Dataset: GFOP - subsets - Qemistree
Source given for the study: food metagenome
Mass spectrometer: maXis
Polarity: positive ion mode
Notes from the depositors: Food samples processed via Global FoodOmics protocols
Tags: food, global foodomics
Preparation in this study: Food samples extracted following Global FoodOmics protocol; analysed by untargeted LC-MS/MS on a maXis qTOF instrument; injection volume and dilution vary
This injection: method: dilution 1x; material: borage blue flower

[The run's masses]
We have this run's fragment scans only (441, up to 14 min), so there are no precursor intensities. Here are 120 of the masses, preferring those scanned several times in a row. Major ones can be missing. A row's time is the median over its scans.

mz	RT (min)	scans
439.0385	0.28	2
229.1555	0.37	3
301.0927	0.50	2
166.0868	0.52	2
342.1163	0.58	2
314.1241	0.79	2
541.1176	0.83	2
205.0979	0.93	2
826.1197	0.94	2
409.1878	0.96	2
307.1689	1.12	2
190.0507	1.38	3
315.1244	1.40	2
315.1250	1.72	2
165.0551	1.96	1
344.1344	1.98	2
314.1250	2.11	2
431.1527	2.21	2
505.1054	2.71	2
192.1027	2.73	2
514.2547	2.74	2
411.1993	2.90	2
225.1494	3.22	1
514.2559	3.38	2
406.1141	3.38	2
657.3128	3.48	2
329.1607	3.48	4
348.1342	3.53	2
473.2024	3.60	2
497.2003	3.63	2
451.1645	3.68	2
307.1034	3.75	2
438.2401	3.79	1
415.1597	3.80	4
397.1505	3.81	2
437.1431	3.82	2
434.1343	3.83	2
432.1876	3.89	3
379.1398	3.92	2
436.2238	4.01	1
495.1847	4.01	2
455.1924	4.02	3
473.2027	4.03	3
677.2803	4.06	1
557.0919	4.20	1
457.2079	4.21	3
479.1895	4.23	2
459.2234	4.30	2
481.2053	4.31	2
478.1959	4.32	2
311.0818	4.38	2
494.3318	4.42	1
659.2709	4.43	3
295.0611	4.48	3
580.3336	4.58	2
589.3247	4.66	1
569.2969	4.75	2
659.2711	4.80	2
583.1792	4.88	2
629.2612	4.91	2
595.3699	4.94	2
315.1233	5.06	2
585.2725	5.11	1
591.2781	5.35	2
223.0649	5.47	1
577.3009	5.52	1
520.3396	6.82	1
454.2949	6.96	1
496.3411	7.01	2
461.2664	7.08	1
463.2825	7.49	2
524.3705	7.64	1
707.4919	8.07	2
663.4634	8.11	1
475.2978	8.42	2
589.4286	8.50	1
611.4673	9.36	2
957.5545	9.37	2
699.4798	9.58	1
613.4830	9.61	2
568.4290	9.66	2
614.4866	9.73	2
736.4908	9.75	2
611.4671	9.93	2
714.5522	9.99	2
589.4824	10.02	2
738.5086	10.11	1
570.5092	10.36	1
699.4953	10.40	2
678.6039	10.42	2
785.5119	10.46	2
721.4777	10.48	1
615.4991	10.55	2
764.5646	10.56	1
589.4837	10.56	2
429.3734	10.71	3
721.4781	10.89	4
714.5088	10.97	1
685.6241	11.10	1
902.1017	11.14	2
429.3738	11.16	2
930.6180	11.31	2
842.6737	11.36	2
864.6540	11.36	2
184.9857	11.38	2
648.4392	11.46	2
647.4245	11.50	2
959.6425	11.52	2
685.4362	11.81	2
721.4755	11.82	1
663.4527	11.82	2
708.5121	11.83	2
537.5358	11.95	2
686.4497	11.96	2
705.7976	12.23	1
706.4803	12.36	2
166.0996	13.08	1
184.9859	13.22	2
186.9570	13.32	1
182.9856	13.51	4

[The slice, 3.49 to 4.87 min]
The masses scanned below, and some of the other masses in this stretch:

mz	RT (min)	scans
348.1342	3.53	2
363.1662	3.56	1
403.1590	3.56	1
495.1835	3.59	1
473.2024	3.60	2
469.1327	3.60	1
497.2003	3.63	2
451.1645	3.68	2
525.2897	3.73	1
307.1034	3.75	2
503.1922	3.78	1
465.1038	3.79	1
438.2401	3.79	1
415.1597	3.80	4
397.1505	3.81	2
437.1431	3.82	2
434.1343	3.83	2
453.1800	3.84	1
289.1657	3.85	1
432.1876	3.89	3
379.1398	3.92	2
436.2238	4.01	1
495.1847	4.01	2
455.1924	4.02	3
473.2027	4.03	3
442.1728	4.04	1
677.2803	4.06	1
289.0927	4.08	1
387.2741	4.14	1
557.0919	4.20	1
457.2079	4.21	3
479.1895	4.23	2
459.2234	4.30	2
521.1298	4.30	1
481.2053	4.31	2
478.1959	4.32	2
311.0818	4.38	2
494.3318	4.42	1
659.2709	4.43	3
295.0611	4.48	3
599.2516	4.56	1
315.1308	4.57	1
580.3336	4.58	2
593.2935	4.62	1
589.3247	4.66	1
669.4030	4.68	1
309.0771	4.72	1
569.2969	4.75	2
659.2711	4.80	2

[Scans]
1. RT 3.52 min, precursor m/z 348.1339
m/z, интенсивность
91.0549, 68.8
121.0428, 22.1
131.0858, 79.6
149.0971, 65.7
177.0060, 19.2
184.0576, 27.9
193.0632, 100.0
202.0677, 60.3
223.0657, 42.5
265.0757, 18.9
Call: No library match. Formula: undetermined. Low-mass fragments fit 149.0971 C10H13O+, 131.0858 C10H11+, 91.0549 C7H7+.

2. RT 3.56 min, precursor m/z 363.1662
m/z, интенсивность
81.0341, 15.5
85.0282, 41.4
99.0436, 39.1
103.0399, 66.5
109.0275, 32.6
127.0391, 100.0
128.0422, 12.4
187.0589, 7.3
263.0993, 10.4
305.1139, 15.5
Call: Ion formula probably C16H27O9+. Another ion of the same compound would help confirm this. Confidence 0.55.
Peak assignments:
127.0391 = C6H7O3+
103.0399 = C4H7O3+
99.0436 = C5H7O2+
85.0282 = C4H5O2+
81.0341 = C5H5O+

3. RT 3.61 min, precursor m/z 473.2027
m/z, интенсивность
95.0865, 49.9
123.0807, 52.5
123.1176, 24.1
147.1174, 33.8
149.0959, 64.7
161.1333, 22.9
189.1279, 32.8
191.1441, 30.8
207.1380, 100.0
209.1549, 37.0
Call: C22H33O11+; most likely C22H32O11 as [M+H]+. No structure assigned. Confidence 0.88.
Peak assignments:
209.1549 = C13H21O2+
207.1380 = C13H19O2+
191.1441 = C13H19O+
189.1279 = C13H17O+
161.1333 = C12H17+
149.0959 = C10H13O+
147.1174 = C11H15+
123.1176 = C9H15+
123.0807 = C8H11O+
95.0865 = C7H11+

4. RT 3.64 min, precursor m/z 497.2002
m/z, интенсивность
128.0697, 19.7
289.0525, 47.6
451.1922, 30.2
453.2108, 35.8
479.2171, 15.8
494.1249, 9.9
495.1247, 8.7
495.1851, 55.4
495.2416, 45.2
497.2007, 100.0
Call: Composition C22H34NaO11+; not identified further. A better scan would help confirm this.

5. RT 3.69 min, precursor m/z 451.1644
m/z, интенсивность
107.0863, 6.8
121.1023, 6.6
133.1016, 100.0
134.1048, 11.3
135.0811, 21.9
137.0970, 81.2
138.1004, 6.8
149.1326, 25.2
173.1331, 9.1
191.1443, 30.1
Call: Ion formula probably C19H31O10S+. Confidence 0.51.
Peak assignments:
191.1443 = C13H19O+
173.1331 = C13H17+
149.1326 = C11H17+
137.0970 = C9H13O+
135.0811 = C9H11O+
133.1016 = C10H13+
121.1023 = C9H13+
107.0863 = C8H11+

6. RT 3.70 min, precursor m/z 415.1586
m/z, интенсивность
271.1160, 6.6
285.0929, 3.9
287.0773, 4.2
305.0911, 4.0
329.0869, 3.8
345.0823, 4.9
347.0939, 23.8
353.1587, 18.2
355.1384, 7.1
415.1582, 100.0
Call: C17H28NaO10+; most likely C17H28O10 as [M+Na]+. No structure assigned.

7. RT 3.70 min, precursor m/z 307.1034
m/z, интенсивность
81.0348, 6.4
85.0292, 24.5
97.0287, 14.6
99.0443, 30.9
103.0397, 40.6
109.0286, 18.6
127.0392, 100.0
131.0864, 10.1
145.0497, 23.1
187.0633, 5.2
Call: Composition C12H19O9+; not identified further. Confidence 1.00.
Peak assignments:
145.0497 = C6H9O4+ loss of C6H10O5
131.0864 = C10H11+
127.0392 = C6H7O3+ loss of C6H12O6
109.0286 = C6H5O2+ loss of C6H14O7
103.0397 = C4H7O3+
99.0443 = C5H7O2+
97.0287 = C5H5O2+
85.0292 = C4H5O2+
81.0348 = C5H5O+

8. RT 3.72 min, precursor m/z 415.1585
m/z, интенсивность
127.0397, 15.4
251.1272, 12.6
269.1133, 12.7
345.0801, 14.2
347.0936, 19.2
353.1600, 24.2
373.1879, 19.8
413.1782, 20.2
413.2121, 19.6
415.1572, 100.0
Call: Composition C17H28NaO10+; not identified further. A better scan would help confirm this.

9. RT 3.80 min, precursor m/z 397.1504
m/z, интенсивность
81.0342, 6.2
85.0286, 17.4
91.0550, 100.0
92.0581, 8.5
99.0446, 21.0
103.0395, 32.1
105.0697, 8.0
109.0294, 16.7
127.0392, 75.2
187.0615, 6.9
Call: Composition C19H25O9+; not identified further. Confidence 0.99.
Peak assignments:
187.0615 = C8H11O5+
127.0392 = C6H7O3+
109.0294 = C6H5O2+
105.0697 = C8H9+
103.0395 = C4H7O3+
99.0446 = C5H7O2+
91.0550 = C7H7+
85.0286 = C4H5O2+
81.0342 = C5H5O+

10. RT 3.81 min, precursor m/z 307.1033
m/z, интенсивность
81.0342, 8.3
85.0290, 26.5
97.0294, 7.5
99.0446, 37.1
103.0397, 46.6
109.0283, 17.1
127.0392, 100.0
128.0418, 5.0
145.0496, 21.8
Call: Composition C12H19O9+; not identified further. Confidence 1.00.
Peak assignments:
145.0496 = C6H9O4+ loss of C6H10O5
127.0392 = C6H7O3+ loss of C6H12O6
109.0283 = C6H5O2+ loss of C6H14O7
103.0397 = C4H7O3+
99.0446 = C5H7O2+
97.0294 = C5H5O2+
85.0290 = C4H5O2+
81.0342 = C5H5O+

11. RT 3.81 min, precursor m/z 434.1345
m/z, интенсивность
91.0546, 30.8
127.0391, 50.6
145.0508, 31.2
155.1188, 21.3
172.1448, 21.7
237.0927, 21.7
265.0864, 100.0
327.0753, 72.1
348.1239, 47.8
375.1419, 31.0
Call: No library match. Formula: undetermined. Low-mass fragments fit 172.1448 C8H18N3O+, 155.1188 C8H15N2O+, 91.0546 C7H7+.

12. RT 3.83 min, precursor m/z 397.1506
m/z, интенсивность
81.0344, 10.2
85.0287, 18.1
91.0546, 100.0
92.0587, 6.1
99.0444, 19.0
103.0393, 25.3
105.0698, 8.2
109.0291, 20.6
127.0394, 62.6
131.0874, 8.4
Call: Composition C19H25O9+; not identified further. Confidence 0.99.
Peak assignments:
127.0394 = C6H7O3+
109.0291 = C6H5O2+
105.0698 = C8H9+
103.0393 = C4H7O3+
99.0444 = C5H7O2+
91.0546 = C7H7+
85.0287 = C4H5O2+
81.0344 = C5H5O+

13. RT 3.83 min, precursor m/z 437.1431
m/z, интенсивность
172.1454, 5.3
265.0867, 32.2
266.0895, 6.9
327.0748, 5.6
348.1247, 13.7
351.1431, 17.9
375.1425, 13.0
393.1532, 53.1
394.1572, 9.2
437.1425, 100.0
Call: Comes out with scan 6, and together they fit one molecule, C17H28O10, as [M+Na]+ there and [M+2Na-H]+ here. Without that clue: Ion formula probably C19H26NaO10+. Confidence 0.76.
Peak assignments:
437.1425 = C19H26NaO10+ precursor
393.1532 = C18H26NaO8+ loss of CO2
375.1425 = C18H24NaO7+ loss of CH2O3
351.1431 = C16H24NaO7+ loss of C3H2O3
265.0867 = C17H13O3+

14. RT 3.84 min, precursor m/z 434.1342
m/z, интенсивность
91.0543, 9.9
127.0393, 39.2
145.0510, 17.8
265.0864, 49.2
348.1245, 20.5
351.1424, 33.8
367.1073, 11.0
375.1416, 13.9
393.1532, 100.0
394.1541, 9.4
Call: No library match. Formula: undetermined. Low-mass fragments fit 127.0393 C6H7O3+, 91.0543 C7H7+.

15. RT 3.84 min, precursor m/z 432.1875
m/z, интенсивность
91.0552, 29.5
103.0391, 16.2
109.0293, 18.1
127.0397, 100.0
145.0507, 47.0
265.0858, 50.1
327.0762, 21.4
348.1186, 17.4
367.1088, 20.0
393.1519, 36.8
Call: Composition C19H30NO10+; not identified further. Confidence 0.96.
Peak assignments:
145.0507 = C6H9O4+
127.0397 = C6H7O3+
109.0293 = C6H5O2+
103.0391 = C4H7O3+
91.0552 = C7H7+

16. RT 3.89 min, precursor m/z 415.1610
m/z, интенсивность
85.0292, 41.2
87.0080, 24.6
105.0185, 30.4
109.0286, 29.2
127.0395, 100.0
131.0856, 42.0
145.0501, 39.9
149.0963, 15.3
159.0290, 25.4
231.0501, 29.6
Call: C19H27O10+; most likely C19H26O10 as [M+H]+. No structure assigned. Confidence 0.99.
Peak assignments:
231.0501 = C9H11O7+ loss of C10H16O3
159.0290 = C6H7O5+
149.0963 = C10H13O+
145.0501 = C6H9O4+
131.0856 = C10H11+
127.0395 = C6H7O3+
109.0286 = C6H5O2+
105.0185 = C3H5O4+
87.0080 = C3H3O3+
85.0292 = C4H5O2+
Chance of each structure for C19H26O10 [M+H]+:
Cc1cc(OC2OC(COC(=O)CC(=O)O)C(O)C(O)C2O)c(C(C)C)cc1O (0.21)
CC(O)C(Cc1ccccc1)OC1OC(COC(=O)CC(=O)O)C(O)C(O)C1O (in silico) (0.04)
other (0.75)

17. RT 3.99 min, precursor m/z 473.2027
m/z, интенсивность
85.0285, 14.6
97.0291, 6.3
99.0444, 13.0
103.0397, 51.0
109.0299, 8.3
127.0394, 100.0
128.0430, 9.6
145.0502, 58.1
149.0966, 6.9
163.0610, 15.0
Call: C22H33O11+; most likely C22H32O11 as [M+H]+. No structure assigned. Confidence 0.97.
Peak assignments:
163.0610 = C6H11O5+
149.0966 = C10H13O+
145.0502 = C6H9O4+
127.0394 = C6H7O3+
103.0397 = C4H7O3+
99.0444 = C5H7O2+
97.0291 = C5H5O2+
85.0285 = C4H5O2+

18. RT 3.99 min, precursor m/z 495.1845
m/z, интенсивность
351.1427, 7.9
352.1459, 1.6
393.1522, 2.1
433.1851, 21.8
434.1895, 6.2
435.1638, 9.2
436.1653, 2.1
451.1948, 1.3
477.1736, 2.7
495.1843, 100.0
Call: Appears at about the same time as scan 17, and the two masses fit one molecule, C22H32O11, as [M+H]+ there and [M+Na]+ here. That would make the ion C22H32NaO11+.
Peak assignments:
495.1843 = C22H32NaO11+ precursor
477.1736 = C22H30NaO10+ loss of H2O
451.1948 = C21H32NaO9+ loss of CO2
435.1638 = C20H28NaO9+ loss of C2H4O2
433.1851 = C21H30NaO8+ loss of CH2O3
393.1522 = C18H26NaO8+ loss of C4H6O3
351.1427 = C16H24NaO7+ loss of C6H8O4

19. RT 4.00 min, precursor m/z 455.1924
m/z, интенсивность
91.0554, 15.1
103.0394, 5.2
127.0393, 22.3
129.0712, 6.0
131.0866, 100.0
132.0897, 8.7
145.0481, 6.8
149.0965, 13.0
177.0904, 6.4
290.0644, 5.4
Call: Comes out with scan 17, and together they fit one molecule, C22H32O11, as [M+H]+ there and [M+H-H2O]+ here. The ion is then C22H31O10+.
Peak assignments:
149.0965 = C10H13O+
131.0866 = C10H11+
129.0712 = C10H9+
127.0393 = C6H7O3+
103.0394 = C4H7O3+
91.0554 = C7H7+

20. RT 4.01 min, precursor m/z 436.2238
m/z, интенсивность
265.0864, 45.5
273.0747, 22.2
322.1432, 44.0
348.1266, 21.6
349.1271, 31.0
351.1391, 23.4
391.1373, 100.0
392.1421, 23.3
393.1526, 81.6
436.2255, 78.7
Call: Composition C25H30N3O4+; not identified further. A better scan would help confirm this.

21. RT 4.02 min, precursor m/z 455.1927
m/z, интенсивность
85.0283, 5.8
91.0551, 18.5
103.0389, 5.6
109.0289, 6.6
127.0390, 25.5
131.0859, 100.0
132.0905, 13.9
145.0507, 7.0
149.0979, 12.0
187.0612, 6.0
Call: Comes out with scan 17, and the two masses fit one molecule, C22H32O11, as [M+H]+ there and [M+H-H2O]+ here. So this ion is probably C22H31O10+.
Peak assignments:
187.0612 = C8H11O5+
145.0507 = C6H9O4+
131.0859 = C10H11+
127.0390 = C6H7O3+
109.0289 = C6H5O2+
103.0389 = C4H7O3+
91.0551 = C7H7+
85.0283 = C4H5O2+

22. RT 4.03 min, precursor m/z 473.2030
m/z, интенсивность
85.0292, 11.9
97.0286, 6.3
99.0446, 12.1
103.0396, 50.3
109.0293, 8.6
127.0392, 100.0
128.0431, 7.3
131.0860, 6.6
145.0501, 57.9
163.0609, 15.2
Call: C22H33O11+; most likely C22H32O11 as [M+H]+. No structure assigned. Confidence 0.99.
Peak assignments:
163.0609 = C6H11O5+
145.0501 = C6H9O4+
131.0860 = C10H11+
127.0392 = C6H7O3+
109.0293 = C6H5O2+
103.0396 = C4H7O3+
99.0446 = C5H7O2+
97.0286 = C5H5O2+
85.0292 = C4H5O2+

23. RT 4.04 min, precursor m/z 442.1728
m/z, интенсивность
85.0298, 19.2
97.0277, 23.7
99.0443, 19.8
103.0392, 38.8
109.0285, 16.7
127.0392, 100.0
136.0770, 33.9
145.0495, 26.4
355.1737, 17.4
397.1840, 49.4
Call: Ion formula probably C20H28NO10+. Confidence 0.53.
Peak assignments:
145.0495 = C6H9O4+
136.0770 = C8H10NO+
127.0392 = C6H7O3+
109.0285 = C6H5O2+
103.0392 = C4H7O3+
99.0443 = C5H7O2+

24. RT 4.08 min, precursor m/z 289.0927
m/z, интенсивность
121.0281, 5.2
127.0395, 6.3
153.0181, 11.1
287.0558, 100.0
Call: Composition C12H17O8+; not identified further. Another ion of the same compound would help confirm this. Some main peaks are unassigned, so the spectrum may be mixed.

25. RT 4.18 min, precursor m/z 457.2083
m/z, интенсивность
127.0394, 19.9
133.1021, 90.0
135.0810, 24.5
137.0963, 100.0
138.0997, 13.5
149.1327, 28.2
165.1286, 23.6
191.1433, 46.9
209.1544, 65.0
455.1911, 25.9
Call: C22H33O10+; most likely C22H32O10 as [M+H]+. No structure assigned. Confidence 0.94. Class: Fatty Acyls.
Peak assignments:
209.1544 = C13H21O2+
191.1433 = C13H19O+
165.1286 = C11H17O+
149.1327 = C11H17+
137.0963 = C9H13O+
135.0810 = C9H11O+
133.1021 = C10H13+
127.0394 = C6H7O3+
Chance of each structure for C22H32O10 [M+H]+:
CC1=CC(=O)CC(C)(C)C1C=CC(C)OC1OC(COC(=O)CC(=O)O)C(O)C(O)C1O (in silico) (0.19)
other (0.81)

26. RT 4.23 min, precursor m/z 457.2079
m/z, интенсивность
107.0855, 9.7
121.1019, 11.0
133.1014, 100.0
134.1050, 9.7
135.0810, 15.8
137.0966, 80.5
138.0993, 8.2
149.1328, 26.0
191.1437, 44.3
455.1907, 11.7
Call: C22H33O10+; most likely C22H32O10 as [M+H]+. No structure assigned. Confidence 0.95.
Peak assignments:
191.1437 = C13H19O+
149.1328 = C11H17+
137.0966 = C9H13O+
135.0810 = C9H11O+
133.1014 = C10H13+
121.1019 = C9H13+
107.0855 = C8H11+
Chance of each structure for C22H32O10 [M+H]+:
CC1=CC(=O)CC(C)(C)C1C=CC(C)OC1OC(COC(=O)CC(=O)O)C(O)C(O)C1O (in silico) (0.19)
other (0.81)

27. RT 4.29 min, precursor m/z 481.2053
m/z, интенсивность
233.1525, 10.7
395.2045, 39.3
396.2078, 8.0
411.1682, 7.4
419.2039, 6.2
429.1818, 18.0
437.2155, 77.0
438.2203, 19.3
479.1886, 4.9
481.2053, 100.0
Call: C22H34NaO10+; most likely C22H34O10 as [M+Na]+. No structure assigned. Confidence 0.93.
Peak assignments:
481.2053 = C22H34NaO10+ precursor
437.2155 = C21H34NaO8+ loss of CO2
419.2039 = C21H32NaO7+ loss of CH2O3
411.1682 = C20H27O9+
395.2045 = C19H32NaO7+ loss of C3H2O3
233.1525 = C13H22NaO2+

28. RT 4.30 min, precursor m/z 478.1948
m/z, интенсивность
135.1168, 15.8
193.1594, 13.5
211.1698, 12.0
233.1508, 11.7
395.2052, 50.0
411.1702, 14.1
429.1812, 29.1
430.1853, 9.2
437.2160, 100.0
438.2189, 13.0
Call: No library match. Formula: undetermined. Low-mass fragments fit 135.1168 C10H15+.

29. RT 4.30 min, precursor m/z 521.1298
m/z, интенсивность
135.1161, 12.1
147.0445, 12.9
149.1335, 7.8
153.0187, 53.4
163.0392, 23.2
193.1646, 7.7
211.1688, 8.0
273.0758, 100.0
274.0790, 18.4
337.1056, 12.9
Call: Tentatively O=C(O)CC(=O)OCC1OC(Oc2cc(O)c3c(c2)OC(c2ccc(O)cc2)CC3=O)C(O)C(O)C1O or a related isomer (C24H24O13, [M+H]+). Confidence 0.56.
Peak assignments:
273.0758 = C15H13O5+
163.0392 = C9H7O3+
153.0187 = C7H5O4+
149.1335 = C11H17+
147.0445 = C9H7O2+

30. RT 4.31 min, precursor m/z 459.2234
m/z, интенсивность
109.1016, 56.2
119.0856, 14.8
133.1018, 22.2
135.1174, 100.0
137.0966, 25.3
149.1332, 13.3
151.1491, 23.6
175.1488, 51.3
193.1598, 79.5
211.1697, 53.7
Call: Comes out with scan 27, and the two masses fit one molecule, C22H34O10, as [M+Na]+ there and [M+H]+ here. Tentatively CC1=CC(=O)CC(C)(C)C1CCC(C)OC1OC(COC(=O)CC(=O)O)C(O)C(O)C1O or a related isomer (C22H34O10, [M+H]+). Confidence 0.68.
Peak assignments:
211.1697 = C13H23O2+
193.1598 = C13H21O+
175.1488 = C13H19+
151.1491 = C11H19+
149.1332 = C11H17+
137.0966 = C9H13O+
135.1174 = C10H15+
133.1018 = C10H13+
119.0856 = C9H11+
109.1016 = C8H13+

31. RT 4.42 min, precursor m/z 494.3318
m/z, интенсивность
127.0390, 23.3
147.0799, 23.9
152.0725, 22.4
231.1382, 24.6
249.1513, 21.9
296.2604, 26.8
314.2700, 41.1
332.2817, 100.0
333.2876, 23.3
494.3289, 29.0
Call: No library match. Formula: undetermined. Precursor loses C6H12O6 to 314.2700.

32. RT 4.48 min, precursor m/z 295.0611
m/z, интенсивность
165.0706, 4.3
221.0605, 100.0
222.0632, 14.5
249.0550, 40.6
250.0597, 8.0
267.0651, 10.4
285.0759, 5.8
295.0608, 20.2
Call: Composition C17H11O5+; not identified further. Confidence 1.00.
Peak assignments:
295.0608 = C17H11O5+ precursor
267.0651 = C16H11O4+ loss of CO
249.0550 = C16H9O3+ loss of CH2O2
221.0605 = C15H9O2+ loss of C2H2O3
165.0706 = C13H9+ loss of C4H2O5

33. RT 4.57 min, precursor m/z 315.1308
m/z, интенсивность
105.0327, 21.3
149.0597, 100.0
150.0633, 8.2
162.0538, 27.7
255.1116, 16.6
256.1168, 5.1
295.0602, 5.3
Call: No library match. Ranked ion formulas (unconfirmed): C12H19N4O6+ 0.47.

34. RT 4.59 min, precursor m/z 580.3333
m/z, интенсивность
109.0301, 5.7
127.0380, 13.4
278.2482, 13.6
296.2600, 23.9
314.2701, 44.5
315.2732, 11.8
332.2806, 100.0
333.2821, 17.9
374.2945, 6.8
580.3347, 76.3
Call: C27H50NO12+; most likely C27H49NO12 as [M+H]+. No structure assigned. Confidence 0.91.
Peak assignments:
580.3347 = C27H50NO12+ precursor
332.2806 = C18H38NO4+
314.2701 = C18H36NO3+
296.2600 = C18H34NO2+
278.2482 = C18H32NO+

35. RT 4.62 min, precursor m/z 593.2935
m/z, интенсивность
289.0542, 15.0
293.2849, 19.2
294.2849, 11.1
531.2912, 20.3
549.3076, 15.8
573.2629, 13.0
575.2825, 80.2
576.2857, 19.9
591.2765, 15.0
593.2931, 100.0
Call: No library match. Formula: undetermined. Precursor loses H2O to 575.2825.

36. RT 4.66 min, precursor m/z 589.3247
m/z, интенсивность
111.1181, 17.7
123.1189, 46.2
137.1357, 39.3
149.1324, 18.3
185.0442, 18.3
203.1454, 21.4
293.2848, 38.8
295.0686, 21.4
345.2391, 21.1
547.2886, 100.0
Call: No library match. Formula: undetermined. Low-mass fragments fit 149.1324 C11H17+.

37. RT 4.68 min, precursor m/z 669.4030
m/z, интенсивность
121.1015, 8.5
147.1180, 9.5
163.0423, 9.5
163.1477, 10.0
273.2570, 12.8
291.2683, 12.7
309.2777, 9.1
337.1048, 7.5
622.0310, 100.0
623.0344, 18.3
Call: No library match. Formula: undetermined. Low-mass fragments fit 147.1180 C11H15+, 121.1015 C9H13+.

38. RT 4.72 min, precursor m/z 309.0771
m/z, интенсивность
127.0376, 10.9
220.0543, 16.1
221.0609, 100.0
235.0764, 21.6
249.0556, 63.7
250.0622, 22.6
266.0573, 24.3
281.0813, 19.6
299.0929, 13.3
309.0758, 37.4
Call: Composition C18H13O5+; not identified further. Confidence 0.91.
Peak assignments:
309.0758 = C18H13O5+ precursor
281.0813 = C17H13O4+ loss of CO
266.0573 = C16H10O4+•
249.0556 = C16H9O3+ loss of C2H4O2
235.0764 = C16H11O2+ loss of C2H2O3
221.0609 = C15H9O2+ loss of C3H4O3

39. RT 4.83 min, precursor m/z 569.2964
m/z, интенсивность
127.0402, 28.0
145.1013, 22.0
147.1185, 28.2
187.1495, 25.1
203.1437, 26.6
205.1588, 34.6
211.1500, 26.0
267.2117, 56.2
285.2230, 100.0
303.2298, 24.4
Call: Ion formula probably C29H45O11+. Confidence 0.85.
Peak assignments:
285.2230 = C20H29O+
267.2117 = C20H27+
211.1500 = C16H19+
205.1588 = C14H21O+
203.1437 = C14H19O+
187.1495 = C14H19+
145.1013 = C11H13+
127.0402 = C6H7O3+

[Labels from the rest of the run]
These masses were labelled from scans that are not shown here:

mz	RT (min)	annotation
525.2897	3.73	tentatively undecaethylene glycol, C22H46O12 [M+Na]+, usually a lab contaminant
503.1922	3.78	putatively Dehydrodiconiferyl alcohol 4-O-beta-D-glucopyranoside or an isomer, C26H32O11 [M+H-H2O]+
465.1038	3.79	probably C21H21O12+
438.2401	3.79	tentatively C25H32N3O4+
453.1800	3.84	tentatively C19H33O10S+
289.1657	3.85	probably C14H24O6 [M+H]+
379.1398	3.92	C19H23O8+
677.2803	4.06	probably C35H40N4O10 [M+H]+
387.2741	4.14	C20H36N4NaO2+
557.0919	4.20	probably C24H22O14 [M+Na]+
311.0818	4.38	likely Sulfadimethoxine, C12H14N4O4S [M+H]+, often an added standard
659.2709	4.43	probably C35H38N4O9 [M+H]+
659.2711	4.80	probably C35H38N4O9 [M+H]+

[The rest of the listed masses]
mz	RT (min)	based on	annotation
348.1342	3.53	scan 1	unassigned
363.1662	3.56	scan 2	tentatively C16H27O9+
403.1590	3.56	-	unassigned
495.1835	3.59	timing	probably [M+Na]+ of the molecule that gives 473.2024 (C22H32O11)
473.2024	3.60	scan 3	probably C22H32O11 [M+H]+
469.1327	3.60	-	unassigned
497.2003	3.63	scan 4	probably C22H34NaO11+
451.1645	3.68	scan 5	tentatively C19H31O10S+
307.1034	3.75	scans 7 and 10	C12H19O9+
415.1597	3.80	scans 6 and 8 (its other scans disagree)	probably C17H28O10 [M+Na]+
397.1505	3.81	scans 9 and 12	C19H25O9+
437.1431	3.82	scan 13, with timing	tentatively C19H26NaO10+, though it may just be [M+2Na-H]+ of the molecule that gives 415.1597 (C17H28O10)
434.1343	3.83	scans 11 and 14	unassigned
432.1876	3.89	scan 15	C19H30NO10+
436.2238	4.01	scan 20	probably C25H30N3O4+
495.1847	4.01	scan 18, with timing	probably [M+Na]+ of the molecule that gives 473.2027 (C22H32O11)
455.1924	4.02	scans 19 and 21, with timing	probably [M+H-H2O]+ of the molecule that gives 473.2027 (C22H32O11)
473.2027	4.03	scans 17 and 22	probably C22H32O11 [M+H]+
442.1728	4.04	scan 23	tentatively C20H28NO10+
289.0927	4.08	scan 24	probably C12H17O8+ (the spectrum may be mixed)
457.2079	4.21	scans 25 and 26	probably C22H32O10 [M+H]+
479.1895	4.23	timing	probably [M+Na]+ of the molecule that gives 457.2079 (C22H32O10)
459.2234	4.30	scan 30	tentatively CC1=CC(=O)CC(C)(C)C1CCC(C)OC1OC(COC(=O)CC(=O)O)C(O)C(O)C1O or an isomer, C22H34O10 [M+H]+
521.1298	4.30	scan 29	tentatively O=C(O)CC(=O)OCC1OC(Oc2cc(O)c3c(c2)OC(c2ccc(O)cc2)CC3=O)C(O)C(O)C1O or an isomer, C24H24O13 [M+H]+
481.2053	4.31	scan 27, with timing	probably [M+Na]+ of the molecule that gives 459.2234 (C22H34O10)
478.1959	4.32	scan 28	unassigned
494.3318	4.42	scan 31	unassigned
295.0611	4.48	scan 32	C17H11O5+
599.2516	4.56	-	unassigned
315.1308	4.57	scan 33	unassigned
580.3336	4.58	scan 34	probably C27H49NO12 [M+H]+
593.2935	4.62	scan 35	unassigned
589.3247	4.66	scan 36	unassigned
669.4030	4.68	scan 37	unassigned
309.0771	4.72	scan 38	C18H13O5+
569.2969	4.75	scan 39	tentatively C29H45O11+

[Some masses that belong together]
- At 3.60 min, 2 masses probably come from one molecule, C22H32O11: 473.2024 [M+H]+ and 495.1835 [M+Na]+.
- At 4.03 min, 3 masses probably come from one molecule, C22H32O11: 473.2027 [M+H]+, 495.1847 [M+Na]+ and 455.1924 [M+H-H2O]+.
- At 4.21 min, 2 masses probably come from one molecule, C22H32O10: 457.2079 [M+H]+ and 479.1895 [M+Na]+.
- At 4.30 min, 2 masses probably come from one molecule, tentatively CC1=CC(=O)CC(C)(C)C1CCC(C)OC1OC(COC(=O)CC(=O)O)C(O)C(O)C1O or an isomer (C22H34O10): 459.2234 [M+H]+ and 481.2053 [M+Na]+.